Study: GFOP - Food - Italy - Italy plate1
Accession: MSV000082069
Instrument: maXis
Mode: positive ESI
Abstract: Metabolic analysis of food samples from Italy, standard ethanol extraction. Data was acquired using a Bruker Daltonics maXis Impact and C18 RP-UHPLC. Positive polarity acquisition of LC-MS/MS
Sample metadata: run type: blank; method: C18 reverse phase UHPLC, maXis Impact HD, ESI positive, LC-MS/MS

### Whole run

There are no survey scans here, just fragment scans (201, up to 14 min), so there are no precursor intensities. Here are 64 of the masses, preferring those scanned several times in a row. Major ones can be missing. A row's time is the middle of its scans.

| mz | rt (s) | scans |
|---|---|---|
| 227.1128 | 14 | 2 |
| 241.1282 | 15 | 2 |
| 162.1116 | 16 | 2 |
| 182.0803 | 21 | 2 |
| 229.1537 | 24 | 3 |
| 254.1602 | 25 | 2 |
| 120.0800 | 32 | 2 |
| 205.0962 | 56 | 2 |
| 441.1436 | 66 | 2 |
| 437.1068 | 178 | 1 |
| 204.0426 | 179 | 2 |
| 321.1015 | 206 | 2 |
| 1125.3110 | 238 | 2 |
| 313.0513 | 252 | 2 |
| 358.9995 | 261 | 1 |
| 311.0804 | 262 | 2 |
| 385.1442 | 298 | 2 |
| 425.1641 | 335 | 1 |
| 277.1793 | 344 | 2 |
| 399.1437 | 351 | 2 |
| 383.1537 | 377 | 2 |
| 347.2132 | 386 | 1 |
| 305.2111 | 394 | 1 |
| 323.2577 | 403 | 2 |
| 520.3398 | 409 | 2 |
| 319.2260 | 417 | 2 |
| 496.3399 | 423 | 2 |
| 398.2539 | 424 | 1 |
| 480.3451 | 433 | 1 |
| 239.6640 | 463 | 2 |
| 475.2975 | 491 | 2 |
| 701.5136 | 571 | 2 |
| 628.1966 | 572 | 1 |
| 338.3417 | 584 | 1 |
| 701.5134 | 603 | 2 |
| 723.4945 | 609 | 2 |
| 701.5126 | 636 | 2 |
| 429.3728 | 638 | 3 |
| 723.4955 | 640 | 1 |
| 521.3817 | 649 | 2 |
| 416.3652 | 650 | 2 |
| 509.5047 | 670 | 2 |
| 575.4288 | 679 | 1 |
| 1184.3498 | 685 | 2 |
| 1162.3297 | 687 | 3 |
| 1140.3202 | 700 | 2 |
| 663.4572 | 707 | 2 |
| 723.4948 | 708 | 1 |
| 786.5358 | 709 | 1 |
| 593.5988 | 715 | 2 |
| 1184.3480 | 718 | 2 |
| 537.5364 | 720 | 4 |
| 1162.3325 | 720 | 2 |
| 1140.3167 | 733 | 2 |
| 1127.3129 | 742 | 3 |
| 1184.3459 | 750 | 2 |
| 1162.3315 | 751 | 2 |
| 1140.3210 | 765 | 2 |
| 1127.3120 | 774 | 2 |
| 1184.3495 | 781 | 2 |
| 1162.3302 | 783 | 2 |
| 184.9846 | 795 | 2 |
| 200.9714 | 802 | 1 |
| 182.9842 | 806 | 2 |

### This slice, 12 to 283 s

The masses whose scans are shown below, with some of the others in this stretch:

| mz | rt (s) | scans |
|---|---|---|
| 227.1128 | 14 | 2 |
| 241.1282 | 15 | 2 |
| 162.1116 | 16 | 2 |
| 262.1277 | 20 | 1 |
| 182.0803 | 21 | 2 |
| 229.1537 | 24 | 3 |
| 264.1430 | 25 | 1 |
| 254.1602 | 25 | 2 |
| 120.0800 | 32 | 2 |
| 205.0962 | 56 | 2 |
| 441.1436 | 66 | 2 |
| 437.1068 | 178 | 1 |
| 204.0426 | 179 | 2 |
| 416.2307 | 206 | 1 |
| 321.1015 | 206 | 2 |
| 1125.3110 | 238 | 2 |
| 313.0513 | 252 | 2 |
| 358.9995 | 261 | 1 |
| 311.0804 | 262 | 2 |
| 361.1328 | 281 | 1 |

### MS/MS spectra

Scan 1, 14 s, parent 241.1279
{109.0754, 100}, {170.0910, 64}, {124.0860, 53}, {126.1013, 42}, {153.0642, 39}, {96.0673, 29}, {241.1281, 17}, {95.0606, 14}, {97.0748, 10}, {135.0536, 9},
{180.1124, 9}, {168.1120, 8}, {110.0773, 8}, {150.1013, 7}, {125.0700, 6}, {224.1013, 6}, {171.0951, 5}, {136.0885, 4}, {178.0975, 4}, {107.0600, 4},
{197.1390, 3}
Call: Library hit: Anserine; C10H16N4O3; [M+H]+; Cn1cncc1CC(N=C(O)CCN)C(=O)O.
Peaks:
- 241.1281 precursor
- 224.1013 C10H14N3O3+ (loss of NH3)
- 197.1390 C9H17N4O+ (loss of CO2)
- 180.1124 C9H14N3O+ (loss of CH3NO2)
- 170.0910 C7H12N3O2+ (loss of C3H5NO)
- 168.1120 C8H14N3O+ (loss of C2H3NO2)
- 153.0642 C7H9N2O2+ (loss of C3H8N2O)
- 150.1013 C8H12N3+ (loss of C2H5NO3)
- 135.0536 C7H7N2O+ (loss of C3H10N2O2)
- 126.1013 C6H12N3+ (loss of C4H5NO3)
- 125.0700 C6H9N2O+ (loss of C4H8N2O2)
- 124.0860 C6H10N3+ (loss of C4H7NO3)
- 109.0754 C6H9N2+ (loss of C4H8N2O3)
- 97.0748 C5H9N2+ (loss of C5H8N2O3)
- 95.0606 C5H7N2+ (loss of C5H10N2O3)

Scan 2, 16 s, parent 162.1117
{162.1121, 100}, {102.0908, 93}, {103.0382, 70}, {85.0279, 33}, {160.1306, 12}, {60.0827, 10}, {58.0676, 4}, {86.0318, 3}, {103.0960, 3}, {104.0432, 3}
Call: Ion formula C7H16NO3+; adduct and structure open.
Peaks:
- 162.1121 precursor
- 103.0382 C4H7O3+ (loss of C3H9N)
- 102.0908 C5H12NO+ (loss of C2H4O2)
- 85.0279 C4H5O2+

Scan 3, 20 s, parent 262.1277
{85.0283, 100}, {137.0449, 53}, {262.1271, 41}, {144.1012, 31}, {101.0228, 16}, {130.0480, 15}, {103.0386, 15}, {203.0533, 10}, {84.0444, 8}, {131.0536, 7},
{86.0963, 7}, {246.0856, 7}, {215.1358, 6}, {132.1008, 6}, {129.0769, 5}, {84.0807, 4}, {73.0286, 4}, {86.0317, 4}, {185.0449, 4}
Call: CAR 4:1;O2, C11H19NO6, [M+H]+; acylcarnitine by its class-specific fragments.
Peaks:
- 262.1271 precursor
- 203.0533 C8H11O6+ (loss of C3H9N)
- 144.1012 C7H14NO2+ (loss of C4H6O4)
- 137.0449 C4H9O5+ (loss of C7H11NO)
- 132.1008 C6H14NO2+ (loss of C5H6O4)
- 130.0480 C5H8NO3+ (loss of C6H12O3)
- 103.0386 C4H7O3+ (loss of C7H13NO3)
- 101.0228 C4H5O3+ (loss of C7H15NO3)
- 86.0963 C5H12N+ (loss of C6H8O6)
- 85.0283 C4H5O2+ (loss of C7H15NO4)
- 84.0807 C5H10N+ (loss of C6H10O6)
- 84.0444 C4H6NO+ (loss of C7H14O5)

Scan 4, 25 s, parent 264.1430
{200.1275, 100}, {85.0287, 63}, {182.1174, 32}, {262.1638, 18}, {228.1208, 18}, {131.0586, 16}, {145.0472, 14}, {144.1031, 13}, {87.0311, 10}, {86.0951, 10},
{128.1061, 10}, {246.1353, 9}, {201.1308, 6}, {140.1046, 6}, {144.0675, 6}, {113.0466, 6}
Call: acylcarnitine; CAR 4:0;O2; C11H21NO6; [M+H]+. Only the carbons, unsaturation and extra oxygens of the chain are known.
Peaks:
- 228.1208 C11H18NO4+ (loss of 2 H2O)
- 200.1275 C10H18NO3+ (loss of CH2O2 + H2O)
- 182.1174 C10H16NO2+
- 145.0472 C6H9O4+ (loss of C5H13NO2)
- 140.1046 C8H14NO+ (loss of C3H8O5)
- 128.1061 C7H14NO+ (loss of C4H8O5)
- 86.0951 C5H12N+ (loss of C6H10O6)
- 85.0287 C4H5O2+ (loss of C7H17NO4)

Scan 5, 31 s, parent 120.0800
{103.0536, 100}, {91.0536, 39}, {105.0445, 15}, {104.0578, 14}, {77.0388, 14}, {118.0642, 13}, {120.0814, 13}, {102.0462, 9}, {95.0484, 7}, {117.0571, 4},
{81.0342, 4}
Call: Ion formula C8H10N+; adduct and structure open.
Peaks:
- 120.0814 precursor
- 103.0536 C8H7+ (loss of NH3)
- 91.0536 C7H7+ (loss of CH3N)
- 77.0388 C6H5+ (loss of C2H5N)

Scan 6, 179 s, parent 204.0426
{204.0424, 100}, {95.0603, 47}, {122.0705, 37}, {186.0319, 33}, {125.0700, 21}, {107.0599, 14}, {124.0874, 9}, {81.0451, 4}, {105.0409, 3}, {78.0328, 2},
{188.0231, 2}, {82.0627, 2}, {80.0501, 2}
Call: Ion formula C6H10N3O3S+; adduct and structure open.
Peaks:
- 204.0424 precursor
- 186.0319 C6H8N3O2S+ (loss of H2O)
- 125.0700 C6H9N2O+ (loss of HNO2S)
- 124.0874 C6H10N3+ (loss of SO3)
- 122.0705 C6H8N3+ (loss of H2O3S)
- 107.0599 C6H7N2+ (loss of H3NO3S)
- 95.0603 C5H7N2+ (loss of CH3NO3S)
- 81.0451 C4H5N2+ (loss of C2H5NO3S)
- 80.0501 C5H6N+ (loss of CH4N2O3S)
- 78.0328 C5H4N+ (loss of CH6N2O3S)

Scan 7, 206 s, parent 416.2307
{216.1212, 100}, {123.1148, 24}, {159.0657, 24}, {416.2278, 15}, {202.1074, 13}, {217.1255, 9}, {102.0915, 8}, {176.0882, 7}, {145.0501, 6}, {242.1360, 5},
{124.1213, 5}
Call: C20H34NO8+; most likely C20H33NO8 as [M+H]+. No structure assigned.
Structure candidates for C20H33NO8 [M+H]+, most likely first:
- COC(=O)CCC(=O)OCCN1C(C)(C)CC(OC(=O)CCC(=O)O)CC1(C)C (in silico) (17%)
- other (83%)
Peaks:
- 416.2278 precursor
- 242.1360 C12H20NO4+ (loss of C8H14O4)
- 216.1212 C10H18NO4+
- 202.1074 C9H16NO4+
- 159.0657 C7H11O4+
- 145.0501 C6H9O4+
- 123.1148 C9H15+
- 102.0915 C5H12NO+

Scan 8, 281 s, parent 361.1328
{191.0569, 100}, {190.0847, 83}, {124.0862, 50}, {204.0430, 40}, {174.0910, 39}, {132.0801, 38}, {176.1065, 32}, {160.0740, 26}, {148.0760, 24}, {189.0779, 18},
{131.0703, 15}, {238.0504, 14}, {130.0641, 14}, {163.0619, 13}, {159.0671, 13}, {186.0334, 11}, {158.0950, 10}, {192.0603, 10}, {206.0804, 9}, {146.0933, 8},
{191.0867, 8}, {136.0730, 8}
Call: C17H21N4O3S+; most likely C17H20N4O3S as [M+H]+. No structure assigned.
Structure candidates for C17H20N4O3S [M+H]+, most likely first:
- Cc1cc(C)nc(NS(=O)(=O)c2ccc3c(c2)C(C)(C)CC(=O)N3)n1 (in silico) (15%)
- CC(=O)C=C(C)Nc1ccc(S(=O)(=O)Nc2nc(C)cc(C)n2)cc1 (4%)
- other (81%)
Peaks:
- 206.0804 C11H12NO3+ (loss of C6H9N3S)
- 190.0847 C11H12NO2+ (loss of C6H9N3OS)
- 176.1065 C11H14NO+ (loss of C6H7N3O2S)
- 174.0910 C11H12NO+ (loss of C6H9N3O2S)
- 160.0740 C10H10NO+
- 158.0950 C11H12N+
- 148.0760 C9H10NO+
- 132.0801 C9H10N+
- 131.0703 C6H11O3+
- 130.0641 C9H8N+
- 124.0862 C6H10N3+

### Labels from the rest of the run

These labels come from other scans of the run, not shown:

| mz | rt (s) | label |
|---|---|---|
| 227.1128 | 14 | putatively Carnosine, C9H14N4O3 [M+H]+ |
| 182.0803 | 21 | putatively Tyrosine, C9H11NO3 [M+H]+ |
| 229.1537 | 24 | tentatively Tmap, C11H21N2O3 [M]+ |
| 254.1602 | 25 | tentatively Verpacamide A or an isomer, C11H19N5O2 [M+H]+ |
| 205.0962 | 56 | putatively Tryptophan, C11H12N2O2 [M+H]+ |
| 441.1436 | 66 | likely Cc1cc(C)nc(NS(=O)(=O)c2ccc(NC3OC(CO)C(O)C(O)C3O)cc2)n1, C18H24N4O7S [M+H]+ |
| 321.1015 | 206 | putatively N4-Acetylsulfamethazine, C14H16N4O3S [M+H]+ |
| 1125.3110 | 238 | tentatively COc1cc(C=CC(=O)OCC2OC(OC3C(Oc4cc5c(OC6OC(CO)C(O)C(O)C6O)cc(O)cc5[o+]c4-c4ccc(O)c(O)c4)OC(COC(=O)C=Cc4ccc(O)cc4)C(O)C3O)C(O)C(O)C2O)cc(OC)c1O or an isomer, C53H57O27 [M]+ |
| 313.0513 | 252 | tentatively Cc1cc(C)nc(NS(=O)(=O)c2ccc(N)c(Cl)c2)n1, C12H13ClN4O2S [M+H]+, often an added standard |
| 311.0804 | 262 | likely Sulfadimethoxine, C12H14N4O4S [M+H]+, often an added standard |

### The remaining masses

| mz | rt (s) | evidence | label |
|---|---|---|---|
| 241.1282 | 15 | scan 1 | putatively Anserine, C10H16N4O3 [M+H]+ |
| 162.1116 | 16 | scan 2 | C7H16NO3+ |
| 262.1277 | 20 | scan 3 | CAR 4:1;O2, C11H19NO6 [M+H]+ |
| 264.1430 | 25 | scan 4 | CAR 4:0;O2, C11H21NO6 [M+H]+ |
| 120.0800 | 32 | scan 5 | C8H10N+ |
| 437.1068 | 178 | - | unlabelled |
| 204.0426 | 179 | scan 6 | C6H10N3O3S+ |
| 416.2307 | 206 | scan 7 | probably C20H33NO8 [M+H]+ |
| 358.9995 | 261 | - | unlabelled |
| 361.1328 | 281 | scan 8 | probably C17H20N4O3S [M+H]+ |